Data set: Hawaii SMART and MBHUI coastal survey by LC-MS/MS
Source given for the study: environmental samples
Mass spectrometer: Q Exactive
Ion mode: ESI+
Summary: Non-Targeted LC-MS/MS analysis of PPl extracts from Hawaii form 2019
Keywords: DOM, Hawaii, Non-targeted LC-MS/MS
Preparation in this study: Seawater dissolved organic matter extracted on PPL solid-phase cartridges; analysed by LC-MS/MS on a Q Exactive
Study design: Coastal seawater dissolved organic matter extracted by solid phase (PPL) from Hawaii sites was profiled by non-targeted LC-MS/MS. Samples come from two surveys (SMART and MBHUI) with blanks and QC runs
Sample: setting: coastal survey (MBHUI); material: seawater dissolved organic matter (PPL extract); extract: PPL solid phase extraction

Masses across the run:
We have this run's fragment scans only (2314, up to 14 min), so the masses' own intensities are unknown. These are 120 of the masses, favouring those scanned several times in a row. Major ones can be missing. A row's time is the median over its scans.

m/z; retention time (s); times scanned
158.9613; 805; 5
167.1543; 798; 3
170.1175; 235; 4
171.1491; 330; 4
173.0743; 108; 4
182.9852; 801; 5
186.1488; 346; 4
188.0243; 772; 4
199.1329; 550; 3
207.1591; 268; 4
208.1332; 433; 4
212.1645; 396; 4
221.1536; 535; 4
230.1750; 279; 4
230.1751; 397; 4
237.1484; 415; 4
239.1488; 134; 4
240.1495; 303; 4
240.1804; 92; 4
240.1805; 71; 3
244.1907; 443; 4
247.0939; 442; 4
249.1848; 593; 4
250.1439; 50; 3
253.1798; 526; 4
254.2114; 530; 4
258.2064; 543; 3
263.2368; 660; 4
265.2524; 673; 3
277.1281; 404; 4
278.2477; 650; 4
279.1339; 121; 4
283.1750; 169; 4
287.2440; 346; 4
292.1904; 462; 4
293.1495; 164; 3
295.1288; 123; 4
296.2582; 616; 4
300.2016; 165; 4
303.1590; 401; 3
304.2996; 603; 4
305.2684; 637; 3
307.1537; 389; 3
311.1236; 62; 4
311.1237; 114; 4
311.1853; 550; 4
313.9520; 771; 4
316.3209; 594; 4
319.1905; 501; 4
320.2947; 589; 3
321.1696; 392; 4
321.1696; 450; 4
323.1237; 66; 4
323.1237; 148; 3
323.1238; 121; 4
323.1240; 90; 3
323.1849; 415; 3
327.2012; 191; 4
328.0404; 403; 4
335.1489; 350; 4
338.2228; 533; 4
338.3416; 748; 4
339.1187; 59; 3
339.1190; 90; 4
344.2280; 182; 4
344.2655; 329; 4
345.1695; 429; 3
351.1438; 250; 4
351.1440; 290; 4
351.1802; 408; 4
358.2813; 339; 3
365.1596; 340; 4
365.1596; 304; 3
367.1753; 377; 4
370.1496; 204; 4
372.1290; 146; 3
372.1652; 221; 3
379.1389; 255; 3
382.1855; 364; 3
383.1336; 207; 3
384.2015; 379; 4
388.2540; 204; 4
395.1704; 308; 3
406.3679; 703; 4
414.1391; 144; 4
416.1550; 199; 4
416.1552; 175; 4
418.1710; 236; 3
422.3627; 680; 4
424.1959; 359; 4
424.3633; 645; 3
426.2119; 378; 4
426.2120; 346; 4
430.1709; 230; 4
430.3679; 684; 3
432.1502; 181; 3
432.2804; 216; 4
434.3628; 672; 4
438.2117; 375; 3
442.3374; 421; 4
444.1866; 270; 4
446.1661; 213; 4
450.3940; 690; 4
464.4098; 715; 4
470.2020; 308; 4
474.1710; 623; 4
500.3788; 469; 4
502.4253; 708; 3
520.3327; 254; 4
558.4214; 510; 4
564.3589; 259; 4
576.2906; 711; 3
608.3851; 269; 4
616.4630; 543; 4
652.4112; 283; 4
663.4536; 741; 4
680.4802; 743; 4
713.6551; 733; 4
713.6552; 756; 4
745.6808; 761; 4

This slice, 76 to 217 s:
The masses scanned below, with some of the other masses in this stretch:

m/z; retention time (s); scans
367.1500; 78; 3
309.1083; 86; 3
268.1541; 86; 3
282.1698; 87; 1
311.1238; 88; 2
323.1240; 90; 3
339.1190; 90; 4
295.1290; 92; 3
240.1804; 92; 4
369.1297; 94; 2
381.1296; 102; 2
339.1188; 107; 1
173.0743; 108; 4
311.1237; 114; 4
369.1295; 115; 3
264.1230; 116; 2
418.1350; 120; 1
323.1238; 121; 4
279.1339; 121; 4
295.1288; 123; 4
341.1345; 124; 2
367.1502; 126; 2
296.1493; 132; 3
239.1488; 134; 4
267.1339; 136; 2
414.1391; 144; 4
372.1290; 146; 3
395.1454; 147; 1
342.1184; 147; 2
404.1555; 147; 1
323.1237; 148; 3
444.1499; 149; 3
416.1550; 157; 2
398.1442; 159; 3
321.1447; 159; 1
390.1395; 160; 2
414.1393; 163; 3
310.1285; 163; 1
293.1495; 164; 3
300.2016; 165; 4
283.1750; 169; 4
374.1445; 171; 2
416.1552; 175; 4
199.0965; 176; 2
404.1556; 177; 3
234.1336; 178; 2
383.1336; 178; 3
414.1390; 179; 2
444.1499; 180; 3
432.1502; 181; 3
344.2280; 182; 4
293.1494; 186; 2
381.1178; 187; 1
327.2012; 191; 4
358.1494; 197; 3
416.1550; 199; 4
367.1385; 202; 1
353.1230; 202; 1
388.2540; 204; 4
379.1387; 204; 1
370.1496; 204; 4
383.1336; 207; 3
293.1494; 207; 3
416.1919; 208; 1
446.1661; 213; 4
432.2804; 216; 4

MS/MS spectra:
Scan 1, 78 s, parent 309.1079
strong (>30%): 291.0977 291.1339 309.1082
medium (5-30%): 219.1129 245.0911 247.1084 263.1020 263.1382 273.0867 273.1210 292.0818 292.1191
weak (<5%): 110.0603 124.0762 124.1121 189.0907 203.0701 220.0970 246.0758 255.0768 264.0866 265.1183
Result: Composition C14H17N2O6+; not identified further.

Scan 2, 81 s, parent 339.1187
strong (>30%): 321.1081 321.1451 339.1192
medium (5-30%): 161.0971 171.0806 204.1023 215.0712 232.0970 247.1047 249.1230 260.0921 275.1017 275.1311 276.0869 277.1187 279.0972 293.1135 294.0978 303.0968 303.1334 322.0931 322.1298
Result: Ion C15H19N2O7+, likely [M+H]+ of C15H18N2O7; structure open.

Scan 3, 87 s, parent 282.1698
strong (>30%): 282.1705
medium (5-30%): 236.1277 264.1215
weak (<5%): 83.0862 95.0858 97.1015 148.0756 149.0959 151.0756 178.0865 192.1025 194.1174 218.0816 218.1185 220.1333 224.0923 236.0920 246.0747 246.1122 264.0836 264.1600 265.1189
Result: Ion C15H24NO4+, likely [M+H]+ of C15H23NO4; structure open. (p = 0.85).
Peak formulas, by exact mass: 83.0862: C6H11+; 95.0858: C7H11+; 97.1015: C7H13+; 148.0756: C9H10NO+; 149.0959: C10H13O+; 151.0756: C9H11O2+; 178.0865: C10H12NO2+; 192.1025: C11H14NO2+ (loss of C4H10O2); 194.1174: C11H16NO2+ (loss of C4H8O2); 218.1185: C13H16NO2+; 220.1333: C13H18NO2+ (loss of C2H6O2); 224.0923: C11H14NO4+ (loss of C4H10); 264.1600: C15H22NO3+ (loss of H2O); 282.1705: precursor

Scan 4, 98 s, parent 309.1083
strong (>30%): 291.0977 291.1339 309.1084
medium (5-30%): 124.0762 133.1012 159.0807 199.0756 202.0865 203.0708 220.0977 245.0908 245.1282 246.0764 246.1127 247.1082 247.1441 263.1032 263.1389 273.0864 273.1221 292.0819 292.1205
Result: Ion C14H17N2O6+, likely [M+H]+ of C14H16N2O6; structure open. (p = 0.85).
Peak formulas, by exact mass: 124.0762: C7H10NO+; 133.1012: C10H13+; 159.0807: C11H11O+; 199.0756: C13H11O2+; 202.0865: C12H12NO2+; 203.0708: C12H11O3+; 220.0977: C12H14NO3+ (loss of C2H3NO3); 245.0908: C10H15NO6+•; 246.0764: C13H12NO4+ (loss of CH5NO2); 247.1082: C13H15N2O3+ (loss of CH2O3); 263.1032: C13H15N2O4+ (loss of CH2O2); 291.0977: C14H15N2O5+ (loss of H2O); 292.0819: C14H14NO6+ (loss of NH3); 309.1084: precursor
Chance of each structure for C14H16N2O6 [M+H]+: 10% Indicaxanthin, O=C([O-])C1=CC(=CC=[N+]2CCCC2C(=O)O)CC(C(=O)O)N1; 90% none of these

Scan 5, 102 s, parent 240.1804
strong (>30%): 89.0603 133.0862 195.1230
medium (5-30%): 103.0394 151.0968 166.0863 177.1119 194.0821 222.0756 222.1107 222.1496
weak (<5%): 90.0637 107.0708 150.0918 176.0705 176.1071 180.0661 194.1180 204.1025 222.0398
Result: Ion C10H26NO5+, likely [M+NH4]+ of C10H22O5; structure open. (p = 0.88). Likely class: Organooxygen compounds. A better scan would help confirm this.
Peak formulas, by exact mass: 89.0603: C4H9O2+; 103.0394: C4H7O3+; 107.0708: C4H11O3+; 151.0968: C6H15O4+ (loss of C4H11NO); 177.1119: C8H17O4+; 195.1230: C8H19O5+ (loss of C2H7N)
Chance of each structure for C10H22O5 [M+NH4]+: 39% 3,6,9,12-Tetraoxatetradecan-1-ol, CCOCCOCCOCCOCCO; 61% none of these

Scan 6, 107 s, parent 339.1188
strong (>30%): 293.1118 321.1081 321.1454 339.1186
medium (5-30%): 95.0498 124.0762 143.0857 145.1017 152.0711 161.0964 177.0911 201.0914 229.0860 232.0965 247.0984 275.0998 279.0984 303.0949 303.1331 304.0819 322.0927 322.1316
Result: Tentative composition C15H19N2O7+.

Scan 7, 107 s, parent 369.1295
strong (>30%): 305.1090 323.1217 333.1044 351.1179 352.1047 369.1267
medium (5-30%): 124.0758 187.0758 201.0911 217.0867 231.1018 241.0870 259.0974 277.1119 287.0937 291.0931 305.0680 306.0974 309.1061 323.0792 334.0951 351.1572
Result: Losses from the precursor: NH3 to 352.1047. Low-mass fragments fit 124.0758 C7H10NO+.

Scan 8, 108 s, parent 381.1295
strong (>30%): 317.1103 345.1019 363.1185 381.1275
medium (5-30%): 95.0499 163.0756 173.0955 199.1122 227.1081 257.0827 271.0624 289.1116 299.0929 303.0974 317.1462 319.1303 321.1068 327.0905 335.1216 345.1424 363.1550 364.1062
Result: Low-mass fragments fit 95.0499 C6H7O+.

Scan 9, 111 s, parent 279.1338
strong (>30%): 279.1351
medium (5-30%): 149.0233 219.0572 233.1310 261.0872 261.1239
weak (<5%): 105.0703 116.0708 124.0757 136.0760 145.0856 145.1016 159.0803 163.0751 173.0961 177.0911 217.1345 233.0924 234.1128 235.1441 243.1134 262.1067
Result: Tentative composition C14H19N2O4+. (p = 0.60).
Peak formulas, by exact mass: 105.0703: C8H9+; 116.0708: C5H10NO2+; 124.0757: C7H10NO+; 136.0760: C8H10NO+; 145.0856: C7H13O3+; 145.1016: C11H13+; 149.0233: C8H5O3+; 159.0803: C11H11O+; 163.0751: C10H11O2+; 173.0961: C12H13O+; 177.0911: C11H13O2+; 217.1345: C13H17N2O+ (loss of CH2O3); 233.0924: C12H13N2O3+ (loss of C2H6O); 234.1128: C13H16NO3+ (loss of CH3NO); 235.1441: C13H19N2O2+ (loss of CO2); 243.1134: C14H15N2O2+ (loss of 2 H2O); 261.1239: C14H17N2O3+ (loss of H2O); 279.1351: precursor

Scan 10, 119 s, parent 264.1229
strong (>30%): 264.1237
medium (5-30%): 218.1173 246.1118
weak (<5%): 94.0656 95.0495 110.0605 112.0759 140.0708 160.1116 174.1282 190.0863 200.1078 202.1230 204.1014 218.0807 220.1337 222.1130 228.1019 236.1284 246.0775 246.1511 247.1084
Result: Composition C14H18NO4+; not identified further.

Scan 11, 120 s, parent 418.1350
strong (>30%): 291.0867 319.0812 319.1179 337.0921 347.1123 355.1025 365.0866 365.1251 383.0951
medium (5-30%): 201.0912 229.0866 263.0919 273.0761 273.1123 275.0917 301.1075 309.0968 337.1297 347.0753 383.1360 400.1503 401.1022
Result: Tentative composition C17H24NO11+.

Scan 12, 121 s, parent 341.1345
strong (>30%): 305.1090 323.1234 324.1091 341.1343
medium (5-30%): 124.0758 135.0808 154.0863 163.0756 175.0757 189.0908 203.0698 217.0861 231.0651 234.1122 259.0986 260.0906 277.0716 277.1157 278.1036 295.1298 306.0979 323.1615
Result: Composition C15H21N2O7+; not identified further. (p = 0.95).
Peak formulas, by exact mass: 124.0758: C7H10NO+; 135.0808: C9H11O+; 154.0863: C8H12NO2+; 163.0756: C10H11O2+; 175.0757: C11H11O2+; 189.0908: C12H13O2+; 217.0861: C13H13O3+; 231.0651: C13H11O4+; 260.0906: C11H16O7+•; 277.0716: C14H13O6+; 278.1036: C14H16NO5+ (loss of CH5NO2); 295.1298: C14H19N2O5+ (loss of CH2O2); 306.0979: C15H16NO6+ (loss of H2O + NH3); 324.1091: C15H18NO7+ (loss of NH3); 341.1343: precursor

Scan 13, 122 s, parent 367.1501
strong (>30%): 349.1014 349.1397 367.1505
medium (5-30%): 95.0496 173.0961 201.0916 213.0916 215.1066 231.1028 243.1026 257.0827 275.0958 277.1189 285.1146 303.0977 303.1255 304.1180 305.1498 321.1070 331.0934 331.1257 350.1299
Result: Tentative composition C17H23N2O7+. (p = 0.60).
Peak formulas, by exact mass: 95.0496: C6H7O+; 173.0961: C12H13O+; 201.0916: C13H13O2+; 213.0916: C14H13O2+; 215.1066: C14H15O2+; 231.1028: C14H15O3+; 243.1026: C15H15O3+; 277.1189: C14H17N2O4+ (loss of C3H6O3); 303.0977: C15H15N2O5+; 304.1180: C16H18NO5+ (loss of CH5NO2); 305.1498: C16H21N2O4+ (loss of CH2O3); 349.1397: C17H21N2O6+ (loss of H2O); 367.1505: precursor

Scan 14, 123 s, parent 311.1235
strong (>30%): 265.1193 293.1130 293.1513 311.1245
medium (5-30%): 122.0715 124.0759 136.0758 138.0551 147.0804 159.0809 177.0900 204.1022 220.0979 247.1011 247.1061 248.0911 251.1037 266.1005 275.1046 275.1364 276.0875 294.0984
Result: Ion C14H19N2O6+, likely [M+H]+ of C14H18N2O6; structure open. (p = 0.83).
Peak formulas, by exact mass: 124.0759: C7H10NO+; 136.0758: C8H10NO+; 138.0551: C7H8NO2+; 147.0804: C10H11O+; 159.0809: C11H11O+; 204.1022: C12H14NO2+; 220.0979: C12H14NO3+ (loss of C2H5NO3); 251.1037: C12H15N2O4+ (loss of C2H4O2); 265.1193: C13H17N2O4+ (loss of CH2O2); 276.0875: C14H14NO5+ (loss of H2O + NH3); 294.0984: C14H16NO6+ (loss of NH3); 311.1245: precursor

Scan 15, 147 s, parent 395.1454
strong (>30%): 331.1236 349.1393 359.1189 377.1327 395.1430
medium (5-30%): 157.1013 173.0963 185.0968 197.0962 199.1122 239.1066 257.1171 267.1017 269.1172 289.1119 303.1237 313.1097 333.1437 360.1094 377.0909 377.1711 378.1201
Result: Losses from the precursor: NH3 to 378.1201, H2O + NH3 to 360.1094. Low-mass fragments fit 157.1013 C12H13+.

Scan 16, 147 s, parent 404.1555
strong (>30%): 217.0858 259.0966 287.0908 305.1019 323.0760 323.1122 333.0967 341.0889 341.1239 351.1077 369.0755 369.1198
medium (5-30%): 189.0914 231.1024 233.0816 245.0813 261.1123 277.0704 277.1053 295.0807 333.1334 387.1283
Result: Ion C17H26NO10+, likely [M+NH4]+ of C17H22O10; structure open.

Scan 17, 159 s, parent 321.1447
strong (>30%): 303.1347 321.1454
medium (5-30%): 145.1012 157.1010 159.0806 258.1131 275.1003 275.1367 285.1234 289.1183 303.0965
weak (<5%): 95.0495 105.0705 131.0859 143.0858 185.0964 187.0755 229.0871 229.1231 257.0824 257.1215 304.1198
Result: Tentative composition C16H21N2O5+. This ion alone may not settle the call. (p = 0.77).
Peak formulas, by exact mass: 95.0495: C6H7O+; 105.0705: C8H9+; 131.0859: C10H11+; 143.0858: C11H11+; 145.1012: C11H13+; 157.1010: C12H13+; 159.0806: C11H11O+; 185.0964: C13H13O+; 187.0755: C12H11O2+; 229.0871: C14H13O3+ (loss of C2H8N2O2); 229.1231: C15H17O2+ (loss of CH4N2O3); 257.0824: C15H13O4+; 258.1131: C15H16NO3+ (loss of CH5NO2); 285.1234: C16H17N2O3+ (loss of 2 H2O); 289.1183: C15H17N2O4+ (loss of CH4O); 303.1347: C16H19N2O4+ (loss of H2O); 304.1198: C16H18NO5+ (loss of NH3); 321.1454: precursor

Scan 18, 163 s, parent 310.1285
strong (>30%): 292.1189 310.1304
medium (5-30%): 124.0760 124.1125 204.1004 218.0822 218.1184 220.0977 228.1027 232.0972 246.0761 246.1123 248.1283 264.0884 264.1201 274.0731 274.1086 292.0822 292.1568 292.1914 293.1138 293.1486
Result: Ion C15H20NO6+, likely [M+H]+ of C15H19NO6; structure open. (p = 0.85).
Peak formulas, by exact mass: 124.0760: C7H10NO+; 124.1125: C8H14N+; 218.0822: C12H12NO3+ (loss of C3H8O3); 218.1184: C13H16NO2+ (loss of C2H4O4); 220.0977: C12H14NO3+ (loss of C3H6O3); 228.1027: C14H14NO2+; 232.0972: C13H14NO3+ (loss of C2H6O3); 246.0761: C13H12NO4+; 248.1283: C14H18NO3+ (loss of CH2O3); 264.0884: C13H14NO5+ (loss of C2H6O); 274.1086: C15H16NO4+ (loss of 2 H2O); 292.1189: C15H18NO5+ (loss of H2O); 310.1304: precursor

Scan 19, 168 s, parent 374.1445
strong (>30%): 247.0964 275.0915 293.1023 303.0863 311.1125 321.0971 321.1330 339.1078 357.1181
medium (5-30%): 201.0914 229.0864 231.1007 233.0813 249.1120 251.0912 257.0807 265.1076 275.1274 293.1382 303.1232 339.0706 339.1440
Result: Losses from the precursor: H2O + NH3 to 339.1078.

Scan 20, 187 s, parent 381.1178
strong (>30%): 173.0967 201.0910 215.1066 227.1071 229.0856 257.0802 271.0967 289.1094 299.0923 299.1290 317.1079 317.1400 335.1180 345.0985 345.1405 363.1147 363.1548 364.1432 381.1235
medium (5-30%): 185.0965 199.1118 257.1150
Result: Tentative composition C18H21O9+. (p = 0.59).
Peak formulas, by exact mass: 173.0967: C12H13O+; 185.0965: C13H13O+; 199.1118: C14H15O+; 201.0910: C13H13O2+; 215.1066: C14H15O2+; 227.1071: C15H15O2+; 271.0967: C16H15O4+; 299.0923: C17H15O5+; 345.0985: C18H17O7+ (loss of 2 H2O); 381.1235: precursor

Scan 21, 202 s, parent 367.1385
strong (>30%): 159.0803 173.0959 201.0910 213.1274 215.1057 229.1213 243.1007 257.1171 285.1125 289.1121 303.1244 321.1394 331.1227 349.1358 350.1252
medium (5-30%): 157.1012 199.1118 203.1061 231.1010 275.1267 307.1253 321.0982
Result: Losses from the precursor: C2H6O to 321.0982, CH2O2 + H2O to 303.1244. Low-mass fragments fit 157.1012 C12H13+.

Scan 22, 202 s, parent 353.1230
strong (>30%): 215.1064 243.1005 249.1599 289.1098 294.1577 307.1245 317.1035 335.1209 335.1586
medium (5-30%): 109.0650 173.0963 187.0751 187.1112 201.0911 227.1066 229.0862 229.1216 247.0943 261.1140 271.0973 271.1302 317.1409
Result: Composition C17H21O8+; not identified further.

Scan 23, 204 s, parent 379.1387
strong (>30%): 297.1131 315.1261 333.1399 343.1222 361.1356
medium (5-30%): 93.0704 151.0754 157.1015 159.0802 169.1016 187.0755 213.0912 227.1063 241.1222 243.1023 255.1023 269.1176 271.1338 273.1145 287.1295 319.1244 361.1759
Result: Low-mass fragments fit 169.1016 C13H13+, 157.1015 C12H13+, 93.0704 C7H9+.

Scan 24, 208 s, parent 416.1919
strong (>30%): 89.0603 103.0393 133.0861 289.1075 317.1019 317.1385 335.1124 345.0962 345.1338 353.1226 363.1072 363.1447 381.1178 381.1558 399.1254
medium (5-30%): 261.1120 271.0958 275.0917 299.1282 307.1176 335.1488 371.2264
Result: Ion C19H30NO9+, likely [M+NH4]+ of C19H26O9; structure open.

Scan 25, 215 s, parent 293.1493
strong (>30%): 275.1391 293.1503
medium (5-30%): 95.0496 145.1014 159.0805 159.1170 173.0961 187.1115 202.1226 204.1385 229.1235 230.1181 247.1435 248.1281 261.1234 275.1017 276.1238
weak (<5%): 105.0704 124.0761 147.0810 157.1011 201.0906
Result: Ion C15H21N2O4+, likely [M+H]+ of C15H20N2O4; structure open. (p = 0.75).
Peak formulas, by exact mass: 95.0496: C6H7O+; 105.0704: C8H9+; 124.0761: C7H10NO+; 145.1014: C11H13+; 147.0810: C10H11O+; 157.1011: C12H13+; 159.0805: C11H11O+; 159.1170: C12H15+; 173.0961: C12H13O+; 187.1115: C13H15O+; 202.1226: C13H16NO+ (loss of C2H5NO3); 204.1385: C13H18NO+ (loss of C2H3NO3); 230.1181: C14H16NO2+ (loss of CH5NO2); 248.1281: C14H18NO3+ (loss of CH3NO); 261.1234: C14H17N2O3+ (loss of CH4O); 275.1391: C15H19N2O3+ (loss of H2O); 276.1238: C15H18NO4+ (loss of NH3); 293.1503: precursor
Chance of each structure for C15H20N2O4 [M+H]+: 6% Bripiodionen, CC(C)C1OC(=C2C(=O)C(CC(N)=O)N=C2O)C=CC1C; 5% Epiderstatin, CC1CC(C)C(O)=NC1=CC(=O)CC1CC(=O)N=C(O)C1; 89% none of these

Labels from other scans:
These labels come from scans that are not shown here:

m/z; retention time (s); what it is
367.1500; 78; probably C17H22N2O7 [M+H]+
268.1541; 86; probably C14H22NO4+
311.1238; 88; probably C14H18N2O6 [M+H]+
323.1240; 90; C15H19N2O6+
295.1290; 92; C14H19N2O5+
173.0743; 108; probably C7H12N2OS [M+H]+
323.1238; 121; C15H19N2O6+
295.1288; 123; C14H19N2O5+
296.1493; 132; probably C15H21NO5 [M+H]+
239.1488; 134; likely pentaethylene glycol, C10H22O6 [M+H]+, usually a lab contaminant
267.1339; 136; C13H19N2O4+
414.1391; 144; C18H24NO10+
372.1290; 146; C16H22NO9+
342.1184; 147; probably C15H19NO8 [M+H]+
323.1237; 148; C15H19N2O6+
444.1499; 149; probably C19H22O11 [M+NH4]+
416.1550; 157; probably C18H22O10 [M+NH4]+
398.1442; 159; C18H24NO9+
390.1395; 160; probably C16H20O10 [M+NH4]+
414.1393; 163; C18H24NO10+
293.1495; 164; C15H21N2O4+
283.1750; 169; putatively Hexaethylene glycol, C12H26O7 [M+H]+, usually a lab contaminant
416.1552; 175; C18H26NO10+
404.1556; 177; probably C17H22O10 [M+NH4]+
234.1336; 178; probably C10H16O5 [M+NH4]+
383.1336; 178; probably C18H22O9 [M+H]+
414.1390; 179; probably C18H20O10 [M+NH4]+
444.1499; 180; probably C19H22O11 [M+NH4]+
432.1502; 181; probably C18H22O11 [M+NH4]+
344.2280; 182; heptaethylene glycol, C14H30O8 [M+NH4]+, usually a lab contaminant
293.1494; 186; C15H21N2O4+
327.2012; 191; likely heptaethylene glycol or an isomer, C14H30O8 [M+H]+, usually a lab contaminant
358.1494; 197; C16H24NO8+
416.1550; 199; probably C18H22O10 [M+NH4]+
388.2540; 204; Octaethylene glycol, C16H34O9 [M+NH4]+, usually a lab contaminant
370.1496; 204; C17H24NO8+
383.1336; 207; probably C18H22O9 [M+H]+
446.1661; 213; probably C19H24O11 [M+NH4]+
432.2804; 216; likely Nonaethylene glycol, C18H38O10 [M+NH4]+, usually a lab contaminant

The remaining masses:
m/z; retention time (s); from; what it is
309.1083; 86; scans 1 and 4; probably C14H16N2O6 [M+H]+
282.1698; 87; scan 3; probably C15H23NO4 [M+H]+
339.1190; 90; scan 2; probably C15H18N2O7 [M+H]+
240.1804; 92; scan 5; probably C10H22O5 [M+NH4]+
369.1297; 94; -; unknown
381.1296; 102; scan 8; unknown
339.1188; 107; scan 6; tentatively C15H19N2O7+
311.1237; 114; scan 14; probably C14H18N2O6 [M+H]+
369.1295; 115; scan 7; unknown
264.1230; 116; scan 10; probably C14H18NO4+
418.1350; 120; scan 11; tentatively C17H24NO11+
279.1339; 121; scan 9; tentatively C14H19N2O4+
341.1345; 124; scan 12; C15H21N2O7+
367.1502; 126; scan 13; tentatively C17H23N2O7+
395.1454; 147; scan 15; unknown
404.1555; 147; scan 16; probably C17H22O10 [M+NH4]+
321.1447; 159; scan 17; tentatively C16H21N2O5+
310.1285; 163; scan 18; probably C15H19NO6 [M+H]+
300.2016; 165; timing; probably [M+NH4]+ of the molecule that gives 283.1750 (putatively Hexaethylene glycol), usually a lab contaminant
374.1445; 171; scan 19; unknown
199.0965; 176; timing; probably [M+H-H2O]+ of the molecule that gives 234.1336 (C10H16O5)
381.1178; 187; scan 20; tentatively C18H21O9+
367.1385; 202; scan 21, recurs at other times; unknown (perhaps background, or a peak's tail)
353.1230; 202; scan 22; probably C17H21O8+
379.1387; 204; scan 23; unknown
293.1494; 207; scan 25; probably C15H20N2O4 [M+H]+
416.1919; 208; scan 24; probably C19H26O9 [M+NH4]+

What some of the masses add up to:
- At 169 s, 2 masses probably come from one molecule, putatively Hexaethylene glycol (C12H26O7), usually a lab contaminant: 283.1750 [M+H]+ and 300.2016 [M+NH4]+.
- At 178 s, 2 masses probably come from one molecule, C10H16O5: 234.1336 [M+NH4]+ and 199.0965 [M+H-H2O]+.